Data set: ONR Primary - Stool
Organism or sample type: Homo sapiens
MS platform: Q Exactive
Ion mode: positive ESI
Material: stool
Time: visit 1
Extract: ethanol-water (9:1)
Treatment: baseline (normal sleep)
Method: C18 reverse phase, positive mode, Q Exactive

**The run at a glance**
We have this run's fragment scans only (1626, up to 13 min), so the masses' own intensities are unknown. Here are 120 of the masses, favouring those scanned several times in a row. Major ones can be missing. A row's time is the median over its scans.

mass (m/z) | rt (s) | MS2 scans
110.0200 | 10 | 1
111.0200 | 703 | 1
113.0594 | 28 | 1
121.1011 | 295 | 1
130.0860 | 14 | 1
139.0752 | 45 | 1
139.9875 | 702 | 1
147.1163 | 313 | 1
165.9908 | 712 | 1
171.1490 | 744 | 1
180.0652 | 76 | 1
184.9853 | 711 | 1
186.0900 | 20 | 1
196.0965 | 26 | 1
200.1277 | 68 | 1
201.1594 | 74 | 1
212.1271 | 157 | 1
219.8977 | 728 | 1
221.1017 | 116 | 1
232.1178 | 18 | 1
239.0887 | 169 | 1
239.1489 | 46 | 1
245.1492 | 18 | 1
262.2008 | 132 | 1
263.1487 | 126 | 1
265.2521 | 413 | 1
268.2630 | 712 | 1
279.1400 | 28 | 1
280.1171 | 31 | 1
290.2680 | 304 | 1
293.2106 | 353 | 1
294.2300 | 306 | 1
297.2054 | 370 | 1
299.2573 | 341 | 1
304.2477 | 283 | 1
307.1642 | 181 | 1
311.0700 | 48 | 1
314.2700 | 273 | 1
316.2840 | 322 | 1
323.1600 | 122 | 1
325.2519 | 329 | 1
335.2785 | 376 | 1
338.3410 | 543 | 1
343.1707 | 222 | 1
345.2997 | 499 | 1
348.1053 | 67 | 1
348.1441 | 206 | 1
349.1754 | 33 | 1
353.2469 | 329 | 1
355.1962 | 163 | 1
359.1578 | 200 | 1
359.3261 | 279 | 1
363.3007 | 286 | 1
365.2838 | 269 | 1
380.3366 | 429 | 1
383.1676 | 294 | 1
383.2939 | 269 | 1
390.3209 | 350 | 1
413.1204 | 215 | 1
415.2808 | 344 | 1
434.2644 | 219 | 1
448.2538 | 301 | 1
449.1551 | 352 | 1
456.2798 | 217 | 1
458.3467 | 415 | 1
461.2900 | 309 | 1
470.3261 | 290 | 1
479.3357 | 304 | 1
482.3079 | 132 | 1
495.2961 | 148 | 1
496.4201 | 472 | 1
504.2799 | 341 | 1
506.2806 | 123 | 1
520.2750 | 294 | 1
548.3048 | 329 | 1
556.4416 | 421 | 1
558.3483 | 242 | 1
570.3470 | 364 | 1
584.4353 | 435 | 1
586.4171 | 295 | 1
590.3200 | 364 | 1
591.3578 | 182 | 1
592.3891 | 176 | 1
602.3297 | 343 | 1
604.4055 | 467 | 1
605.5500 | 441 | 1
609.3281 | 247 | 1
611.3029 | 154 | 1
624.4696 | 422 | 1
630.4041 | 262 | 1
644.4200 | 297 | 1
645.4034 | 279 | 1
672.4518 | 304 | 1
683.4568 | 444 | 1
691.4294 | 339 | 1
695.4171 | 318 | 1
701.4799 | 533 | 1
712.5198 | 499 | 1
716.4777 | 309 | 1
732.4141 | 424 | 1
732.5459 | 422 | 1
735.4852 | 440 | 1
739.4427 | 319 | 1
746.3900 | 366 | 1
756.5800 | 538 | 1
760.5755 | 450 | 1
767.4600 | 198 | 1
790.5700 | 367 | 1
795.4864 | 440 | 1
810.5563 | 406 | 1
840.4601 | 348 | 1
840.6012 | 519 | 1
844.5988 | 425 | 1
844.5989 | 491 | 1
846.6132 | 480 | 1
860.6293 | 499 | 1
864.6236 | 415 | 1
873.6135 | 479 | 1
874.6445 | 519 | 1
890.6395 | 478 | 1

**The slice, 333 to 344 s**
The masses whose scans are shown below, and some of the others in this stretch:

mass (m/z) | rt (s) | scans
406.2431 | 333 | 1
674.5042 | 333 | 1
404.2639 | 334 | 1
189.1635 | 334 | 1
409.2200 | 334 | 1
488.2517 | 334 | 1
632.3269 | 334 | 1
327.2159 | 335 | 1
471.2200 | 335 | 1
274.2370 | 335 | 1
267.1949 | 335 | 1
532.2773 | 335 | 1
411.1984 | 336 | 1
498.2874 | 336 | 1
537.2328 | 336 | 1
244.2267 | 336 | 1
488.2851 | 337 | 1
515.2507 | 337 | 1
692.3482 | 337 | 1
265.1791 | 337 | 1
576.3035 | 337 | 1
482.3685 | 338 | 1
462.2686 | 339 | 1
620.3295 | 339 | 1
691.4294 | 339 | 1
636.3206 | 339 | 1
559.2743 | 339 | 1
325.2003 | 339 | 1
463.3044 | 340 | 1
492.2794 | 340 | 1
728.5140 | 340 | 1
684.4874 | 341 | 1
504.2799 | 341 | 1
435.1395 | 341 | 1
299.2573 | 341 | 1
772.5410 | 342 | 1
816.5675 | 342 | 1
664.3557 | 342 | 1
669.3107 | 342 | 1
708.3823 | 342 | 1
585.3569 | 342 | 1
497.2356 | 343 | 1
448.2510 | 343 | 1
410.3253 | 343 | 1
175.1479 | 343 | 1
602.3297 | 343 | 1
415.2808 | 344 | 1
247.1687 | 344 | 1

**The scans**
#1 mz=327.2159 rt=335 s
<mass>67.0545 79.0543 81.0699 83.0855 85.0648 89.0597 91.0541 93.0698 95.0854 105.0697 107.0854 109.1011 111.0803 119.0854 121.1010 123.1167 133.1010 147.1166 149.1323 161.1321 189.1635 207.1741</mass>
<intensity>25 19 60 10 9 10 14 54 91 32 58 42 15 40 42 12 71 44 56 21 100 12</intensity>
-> Assigned product ions: 189.1635 C14H21+, 95.0854 C7H11+, 81.0699 C6H9+. Likely formula C18H30O5 ([M+H]+, ion C18H31O5+). Confidence 0.95. Class: Prenol lipids.

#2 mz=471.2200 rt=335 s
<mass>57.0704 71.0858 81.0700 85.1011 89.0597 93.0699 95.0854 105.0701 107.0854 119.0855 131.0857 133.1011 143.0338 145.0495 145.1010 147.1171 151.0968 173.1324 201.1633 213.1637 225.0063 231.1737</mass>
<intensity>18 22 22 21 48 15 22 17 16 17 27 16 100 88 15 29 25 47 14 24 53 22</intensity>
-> Low-mass fragments fit 173.1324 C13H17+, 147.1171 C11H15+, 145.0495 C6H9O4+, 143.0338 C6H7O4+, 89.0597 C4H9O2+. Formula: undetermined. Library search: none.

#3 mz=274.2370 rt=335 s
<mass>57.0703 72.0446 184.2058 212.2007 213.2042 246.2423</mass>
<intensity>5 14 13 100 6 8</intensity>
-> Fragments: 212.2007 C13H26NO+, 184.2058 C12H26N+, 72.0446 C3H6NO+. Likely formula C15H31NO3 ([M+H]+, ion C15H32NO3+). Confidence 0.96. Class: Carboxylic acids and derivatives.

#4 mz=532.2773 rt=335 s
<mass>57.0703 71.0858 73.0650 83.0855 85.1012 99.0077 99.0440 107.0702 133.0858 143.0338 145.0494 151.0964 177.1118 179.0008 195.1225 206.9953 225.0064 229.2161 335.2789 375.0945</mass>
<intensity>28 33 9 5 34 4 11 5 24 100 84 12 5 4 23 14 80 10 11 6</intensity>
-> Fragments: 225.0064 C6H9O7S+, 145.0494 C6H9O4+, 143.0338 C6H7O4+, 85.1012 C6H13+, 71.0858 C5H11+, 57.0703 C4H9+. Likely formula C22H42O11S ([M+NH4]+, ion C22H46NO11S+). Confidence 0.94. Class: Fatty Acyls.

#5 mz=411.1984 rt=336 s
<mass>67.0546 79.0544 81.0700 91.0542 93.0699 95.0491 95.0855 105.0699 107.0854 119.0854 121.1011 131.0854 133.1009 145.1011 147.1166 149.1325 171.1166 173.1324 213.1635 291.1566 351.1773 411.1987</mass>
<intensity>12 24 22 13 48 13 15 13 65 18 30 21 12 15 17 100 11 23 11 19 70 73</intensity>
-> Assigned product ions: 351.1773 C17H28NaO6+, 149.1325 C11H17+. Likely formula C19H32O8 ([M+Na]+, ion C19H32NaO8+). Confidence 0.94. Class: Carboxylic acids and derivatives.

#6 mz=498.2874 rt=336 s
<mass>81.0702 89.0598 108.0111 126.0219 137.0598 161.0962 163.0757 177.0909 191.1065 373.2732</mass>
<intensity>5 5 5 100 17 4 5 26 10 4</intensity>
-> Assigned product ions: 177.0909 C11H13O2+, 126.0219 C2H8NO3S+. Likely formula C26H43NO6S ([M+H]+, ion C26H44NO6S+). Confidence 0.84.

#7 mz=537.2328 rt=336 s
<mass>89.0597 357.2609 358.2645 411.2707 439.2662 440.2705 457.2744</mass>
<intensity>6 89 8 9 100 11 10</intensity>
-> Appears at about the same time as scan 4, and the two masses fit one molecule, C22H42O11S, as [M+NH4]+ there and [M+Na]+ here. The ion is then C22H42NaO11S+.
Possible structures for C22H42O11S [M+Na]+ (probability): CCCCCCCCCCOCCOCCOCCOCCOC(=O)CC(C(=O)O)S(=O)(=O)O (in silico), p=10%; CCCCCCCCCCOCCOCCOCCOCCOC(=O)C(CC(=O)O)S(=O)(=O)O (in silico), p=6%; O=C(CC(C(=O)O)S(=O)(=O)O)OCCCCCCCCCCCCOCCOCCOCCO, p=4%; not listed, p=80%

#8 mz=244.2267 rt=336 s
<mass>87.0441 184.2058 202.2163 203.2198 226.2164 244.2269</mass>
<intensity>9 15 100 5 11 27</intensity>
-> Assigned product ions: 226.2164 C14H28NO+, 202.2163 C12H28NO+, 184.2058 C12H26N+, 87.0441 C4H7O2+. Likely formula C14H29NO2 ([M+H]+, ion C14H30NO2+). Confidence 0.99. Class: Carboxylic acids and derivatives.
Possible structures for C14H29NO2 [M+H]+ (probability): CCCCCCCCCCN(CCO)C(C)=O (in silico), p=21%; not listed, p=79%

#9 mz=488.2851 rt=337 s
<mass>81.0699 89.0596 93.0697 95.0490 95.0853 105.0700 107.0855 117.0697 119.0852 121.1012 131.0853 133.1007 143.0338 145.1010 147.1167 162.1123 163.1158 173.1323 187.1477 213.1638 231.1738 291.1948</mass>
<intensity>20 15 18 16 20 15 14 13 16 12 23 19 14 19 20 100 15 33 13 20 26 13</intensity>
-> Assigned ions: 173.1323 C13H17+, 162.1123 C7H16NO3+. Ion formula C24H42NO9+; adduct and structure open. Confidence 0.97.

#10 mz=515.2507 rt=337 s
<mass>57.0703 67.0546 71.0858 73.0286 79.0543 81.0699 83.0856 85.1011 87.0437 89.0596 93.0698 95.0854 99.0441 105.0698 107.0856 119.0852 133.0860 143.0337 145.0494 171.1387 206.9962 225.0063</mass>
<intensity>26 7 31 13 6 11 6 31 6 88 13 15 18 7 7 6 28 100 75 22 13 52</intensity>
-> Appears at about the same time as scan 4, and the two masses fit one molecule, C22H42O11S, as [M+NH4]+ there and [M+H]+ here. The ion is then C22H43O11S+.

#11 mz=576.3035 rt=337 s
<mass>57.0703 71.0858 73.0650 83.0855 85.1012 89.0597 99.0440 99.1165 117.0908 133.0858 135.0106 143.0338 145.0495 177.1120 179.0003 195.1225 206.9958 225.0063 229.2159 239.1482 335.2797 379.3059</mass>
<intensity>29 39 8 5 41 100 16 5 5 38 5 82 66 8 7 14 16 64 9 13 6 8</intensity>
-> Likely formula C24H46O12S ([M+NH4]+, ion C24H50NO12S+). Confidence 0.94.

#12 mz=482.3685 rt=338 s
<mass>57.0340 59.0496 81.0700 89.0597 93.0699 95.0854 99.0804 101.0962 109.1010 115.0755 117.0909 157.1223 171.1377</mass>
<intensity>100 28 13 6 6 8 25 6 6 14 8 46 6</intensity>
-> Fragments: 157.1223 C9H17O2+, 57.0340 C3H5O+. Likely formula C24H48O8 ([M+NH4]+, ion C24H52NO8+). Confidence 0.87.
Possible structures for C24H48O8 [M+NH4]+ (probability): C=CCOCC(C)OCC(C)OCC(C)OCC(C)OCC(C)OCC(C)OCC(C)O (in silico), p=10%; 1,5,9,13,17,21,25,29-octaoxacyclodotriacontane, C1COCCCOCCCOCCCOCCCOCCCOCCCOCCCOC1, p=8%; not listed, p=82%

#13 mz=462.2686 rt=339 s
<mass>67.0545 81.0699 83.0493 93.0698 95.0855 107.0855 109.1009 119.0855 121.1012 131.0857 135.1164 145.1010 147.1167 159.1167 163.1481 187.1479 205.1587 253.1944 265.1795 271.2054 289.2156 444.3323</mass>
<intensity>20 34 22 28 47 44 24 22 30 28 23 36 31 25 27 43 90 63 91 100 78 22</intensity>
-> Likely formula C22H36O9 ([M+NH4]+, ion C22H40NO9+). A better scan would help confirm this. Confidence 0.91.

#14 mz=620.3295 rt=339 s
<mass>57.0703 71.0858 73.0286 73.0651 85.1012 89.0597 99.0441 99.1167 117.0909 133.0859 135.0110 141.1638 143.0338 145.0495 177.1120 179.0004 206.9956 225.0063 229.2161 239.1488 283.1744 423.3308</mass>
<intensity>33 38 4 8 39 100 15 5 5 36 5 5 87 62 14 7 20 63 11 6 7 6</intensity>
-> Assigned ions: 225.0063 C6H9O7S+, 145.0495 C6H9O4+, 143.0338 C6H7O4+, 89.0597 C4H9O2+. Likely formula C26H50O13S ([M+NH4]+, ion C26H54NO13S+). Confidence 0.96. Class: Fatty Acyls.
Possible structures for C26H50O13S [M+NH4]+ (probability): CCCCCCCCCCOCCOCCOCCOCCOCCOCCOC(=O)C(CC(=O)O)S(=O)(=O)O (in silico), p=6%; CCCCCCCCCCOCCOCCOCCOCCOCCOCCOC(=O)CC(C(=O)O)S(=O)(=O)O (in silico), p=5%; not listed, p=89%

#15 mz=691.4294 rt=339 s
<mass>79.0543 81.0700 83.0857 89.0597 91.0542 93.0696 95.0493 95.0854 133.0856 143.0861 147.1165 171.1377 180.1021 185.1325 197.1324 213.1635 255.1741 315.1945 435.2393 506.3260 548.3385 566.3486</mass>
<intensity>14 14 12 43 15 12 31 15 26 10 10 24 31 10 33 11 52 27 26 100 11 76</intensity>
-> Low-mass fragments fit 171.1377 C10H19O2+, 95.0854 C7H11+, 95.0493 C6H7O+, 91.0542 C7H7+, 89.0597 C4H9O2+. Formula: undetermined. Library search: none.

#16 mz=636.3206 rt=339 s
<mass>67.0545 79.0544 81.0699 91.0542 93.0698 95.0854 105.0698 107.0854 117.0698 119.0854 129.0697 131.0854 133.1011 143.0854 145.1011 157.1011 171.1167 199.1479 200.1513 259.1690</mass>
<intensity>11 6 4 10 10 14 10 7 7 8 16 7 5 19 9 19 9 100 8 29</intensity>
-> Low-mass fragments fit 157.1011 C12H13+, 143.0854 C11H11+, 129.0697 C10H9+, 95.0854 C7H11+, 67.0545 C5H7+. Candidate ion formulas, none certain: C29H50NO14+, score 0.65. If right, neutral C29H46O14, [M+NH4]+. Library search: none.

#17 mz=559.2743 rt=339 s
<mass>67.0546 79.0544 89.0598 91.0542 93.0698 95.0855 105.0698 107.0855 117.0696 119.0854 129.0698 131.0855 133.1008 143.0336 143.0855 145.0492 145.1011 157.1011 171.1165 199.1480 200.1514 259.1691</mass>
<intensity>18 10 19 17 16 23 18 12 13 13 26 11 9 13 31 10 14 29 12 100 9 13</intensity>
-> Fragments: 199.1480 C15H19+, 157.1011 C12H13+, 143.0855 C11H11+, 129.0698 C10H9+. Ion formula probably C27H43O12+. Confidence 0.70.

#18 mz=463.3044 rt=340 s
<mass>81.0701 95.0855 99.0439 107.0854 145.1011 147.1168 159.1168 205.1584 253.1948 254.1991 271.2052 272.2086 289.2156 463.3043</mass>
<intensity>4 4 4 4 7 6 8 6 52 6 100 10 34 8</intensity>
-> Peaks explained: 289.2156 C19H29O2+, 271.2052 C19H27O+, 253.1948 C19H25+. Likely formula C27H42O6 ([M+H]+, ion C27H43O6+). Confidence 0.96.

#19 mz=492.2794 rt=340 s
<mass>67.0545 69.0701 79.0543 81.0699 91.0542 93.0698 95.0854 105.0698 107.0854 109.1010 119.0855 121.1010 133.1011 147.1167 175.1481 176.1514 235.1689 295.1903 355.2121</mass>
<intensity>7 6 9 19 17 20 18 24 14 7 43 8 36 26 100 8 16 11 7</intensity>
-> Fragments: 175.1481 C13H19+, 147.1167 C11H15+, 119.0855 C9H11+. Likely formula C23H38O10 ([M+NH4]+, ion C23H42NO10+). Confidence 0.97. Class: Carboxylic acids and derivatives.

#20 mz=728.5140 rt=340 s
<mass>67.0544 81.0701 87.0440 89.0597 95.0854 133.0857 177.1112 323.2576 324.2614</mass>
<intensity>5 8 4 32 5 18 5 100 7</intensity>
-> Peaks explained: 323.2576 C20H35O3+, 95.0854 C7H11+, 89.0597 C4H9O2+, 81.0701 C6H9+. Ion formula probably C36H74NO13+. Confidence 0.51.

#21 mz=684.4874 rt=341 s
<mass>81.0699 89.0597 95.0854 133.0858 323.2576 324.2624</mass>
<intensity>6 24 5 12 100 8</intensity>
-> Low-mass fragments fit 89.0597 C4H9O2+, 81.0699 C6H9+. Candidate ion formulas, none certain: C34H70NO12+, score 0.45. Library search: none.

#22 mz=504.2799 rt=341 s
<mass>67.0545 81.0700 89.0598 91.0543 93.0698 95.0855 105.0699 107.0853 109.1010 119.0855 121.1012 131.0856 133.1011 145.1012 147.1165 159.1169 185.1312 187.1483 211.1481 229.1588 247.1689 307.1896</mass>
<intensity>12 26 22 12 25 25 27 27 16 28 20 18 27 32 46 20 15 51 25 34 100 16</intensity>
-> Assigned ions: 247.1689 C16H23O2+, 187.1483 C14H19+. Likely formula C24H38O10 ([M+NH4]+, ion C24H42NO10+). Confidence 0.99.

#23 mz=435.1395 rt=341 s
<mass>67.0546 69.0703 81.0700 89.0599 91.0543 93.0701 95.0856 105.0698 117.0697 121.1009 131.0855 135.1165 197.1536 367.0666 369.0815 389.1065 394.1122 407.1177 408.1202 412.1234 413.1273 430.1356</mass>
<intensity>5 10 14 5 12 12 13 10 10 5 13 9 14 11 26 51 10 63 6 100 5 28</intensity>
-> Low-mass fragments fit 131.0855 C10H11+, 95.0856 C7H11+, 93.0701 C7H9+, 91.0543 C7H7+, 81.0700 C6H9+. Formula: undetermined. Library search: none.

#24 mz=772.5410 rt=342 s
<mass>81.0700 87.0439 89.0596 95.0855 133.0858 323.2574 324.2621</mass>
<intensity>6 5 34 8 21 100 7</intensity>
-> Low-mass fragments fit 95.0855 C7H11+, 89.0596 C4H9O2+, 87.0439 C4H7O2+, 81.0700 C6H9+. Formula: undetermined. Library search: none.

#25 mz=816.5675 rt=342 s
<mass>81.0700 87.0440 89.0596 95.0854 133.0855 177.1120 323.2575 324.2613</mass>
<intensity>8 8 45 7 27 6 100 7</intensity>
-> Ion formula probably C40H82NO15+. This spectrum alone may not be enough to confirm it. Confidence 0.67.
Possible structures for C40H78O15 [M+NH4]+ (probability): CCCCCCCC(=O)OCCOCCOCCOCCOCCOCCOCCOCCOCCOCCOCCOCCOC(=O)CCCCCCC, p=27%; CCCCCCCCCC(=O)OCCOCCOCCOCCOCCOCCOCCOCCOCCOCCOCCOCCOC(=O)CCCCC, p=7%; CCCCC(CC)C(=O)OCCOCCOCCOCCOCCOCCOCCOCCOCCOCCOCCOCCOC(=O)C(CC)CCCC, p=7%; CCCCCCCC(=O)OCCOCCOCCOCCOCCOCCOCCOCCOCCOCCOCCOCCOC(=O)C(CC)CCCC, p=6%; not listed, p=53%

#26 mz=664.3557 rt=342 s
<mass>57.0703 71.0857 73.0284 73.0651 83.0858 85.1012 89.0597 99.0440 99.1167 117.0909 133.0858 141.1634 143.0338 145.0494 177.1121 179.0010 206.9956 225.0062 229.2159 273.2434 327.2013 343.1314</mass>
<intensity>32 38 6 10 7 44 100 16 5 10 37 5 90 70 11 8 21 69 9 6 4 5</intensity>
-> Peaks explained: 143.0338 C6H7O4+, 89.0597 C4H9O2+. Likely formula C28H54O14S ([M+NH4]+, ion C28H58NO14S+). Confidence 0.93. Class: Fatty Acyls.
Possible structures for C28H54O14S [M+NH4]+ (probability): CCCCCCCCCCOCCOCCOCCOCCOCCOCCOCCOC(=O)CC(C(=O)O)S(=O)(=O)O (in silico), p=5%; CCCCCCCCCCOCCOCCOCCOCCOCCOCCOCCOC(=O)C(CC(=O)O)S(=O)(=O)O (in silico), p=5%; not listed, p=90%

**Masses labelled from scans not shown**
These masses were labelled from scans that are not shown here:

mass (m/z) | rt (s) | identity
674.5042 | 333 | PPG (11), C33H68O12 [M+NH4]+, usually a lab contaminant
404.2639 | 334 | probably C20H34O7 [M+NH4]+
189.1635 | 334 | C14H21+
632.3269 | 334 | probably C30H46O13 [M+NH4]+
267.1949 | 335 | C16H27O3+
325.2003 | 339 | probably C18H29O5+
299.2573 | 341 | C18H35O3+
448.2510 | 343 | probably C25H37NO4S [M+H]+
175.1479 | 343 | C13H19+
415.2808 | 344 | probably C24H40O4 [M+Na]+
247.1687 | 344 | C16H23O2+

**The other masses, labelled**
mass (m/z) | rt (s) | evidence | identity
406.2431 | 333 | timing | probably [M+NH4]+ of the molecule that gives 411.1984 (C19H32O8)
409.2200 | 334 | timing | probably [M+Na]+ of the molecule that gives 404.2639 (C20H34O7)
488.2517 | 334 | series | probably a PEG-type polymer or detergent, one of a series 44.026 Da apart in neutral mass
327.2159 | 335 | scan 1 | probably C18H30O5 [M+H]+
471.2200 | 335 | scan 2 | unlabelled
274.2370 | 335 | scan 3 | probably C15H31NO3 [M+H]+
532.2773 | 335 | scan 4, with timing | probably [M+NH4]+ of the molecule that gives 515.2507 (C22H42O11S)
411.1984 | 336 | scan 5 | probably C19H32O8 [M+Na]+
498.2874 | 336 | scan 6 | probably C26H43NO6S [M+H]+
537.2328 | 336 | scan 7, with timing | probably [M+Na]+ of the molecule that gives 515.2507 (C22H42O11S)
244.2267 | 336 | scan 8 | probably C14H29NO2 [M+H]+
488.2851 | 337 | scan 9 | C24H42NO9+
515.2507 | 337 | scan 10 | probably C22H42O11S [M+H]+
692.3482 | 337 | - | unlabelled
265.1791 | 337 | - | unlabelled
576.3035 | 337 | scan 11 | probably C24H46O12S [M+NH4]+, in a PEG-type series, so probably a contaminant
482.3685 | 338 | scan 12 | probably C24H48O8 [M+NH4]+
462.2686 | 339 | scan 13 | probably C22H36O9 [M+NH4]+
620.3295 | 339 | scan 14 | probably C26H50O13S [M+NH4]+, in a PEG-type series, so probably a contaminant
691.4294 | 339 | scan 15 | unlabelled
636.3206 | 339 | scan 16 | unlabelled
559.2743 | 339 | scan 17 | tentatively C27H43O12+
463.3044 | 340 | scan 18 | probably C27H42O6 [M+H]+
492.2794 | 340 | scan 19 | probably C23H38O10 [M+NH4]+
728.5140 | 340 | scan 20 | tentatively C36H74NO13+
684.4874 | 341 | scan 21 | unlabelled
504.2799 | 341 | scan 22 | probably C24H38O10 [M+NH4]+
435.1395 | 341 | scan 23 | unlabelled
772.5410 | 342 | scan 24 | unlabelled
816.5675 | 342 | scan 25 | tentatively C40H82NO15+
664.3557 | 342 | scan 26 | probably C28H54O14S [M+NH4]+, in a PEG-type series, so probably a contaminant
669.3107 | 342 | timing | probably [M+Na]+ of the molecule that gives 664.3557 (C28H54O14S), in a PEG-type series, so probably a contaminant
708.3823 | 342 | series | probably a PEG-type polymer or detergent, one of a series 44.026 Da apart in neutral mass
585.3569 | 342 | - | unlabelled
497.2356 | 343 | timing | probably [M+Na]+ of the molecule that gives 492.2794 (C23H38O10)
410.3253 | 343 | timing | probably [M+NH4]+ of the molecule that gives 415.2808 (C24H40O4)
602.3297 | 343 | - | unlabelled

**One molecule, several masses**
- At 334 s, 2 masses probably come from one molecule, C20H34O7: 404.2639 [M+NH4]+ and 409.2200 [M+Na]+.
- At 336 s, 2 masses probably come from one molecule, C19H32O8: 411.1984 [M+Na]+ and 406.2431 [M+NH4]+.
- At 337 s, 3 masses probably come from one molecule, C22H42O11S: 515.2507 [M+H]+, 537.2328 [M+Na]+ and 532.2773 [M+NH4]+.
- At 340 s, 2 masses probably come from one molecule, C23H38O10: 492.2794 [M+NH4]+ and 497.2356 [M+Na]+.
- At 342 s, 2 masses probably come from one molecule, C28H54O14S, in a PEG-type series, so probably a contaminant: 664.3557 [M+NH4]+ and 669.3107 [M+Na]+.
- At 344 s, 2 masses probably come from one molecule, C24H40O4: 415.2808 [M+Na]+ and 410.3253 [M+NH4]+.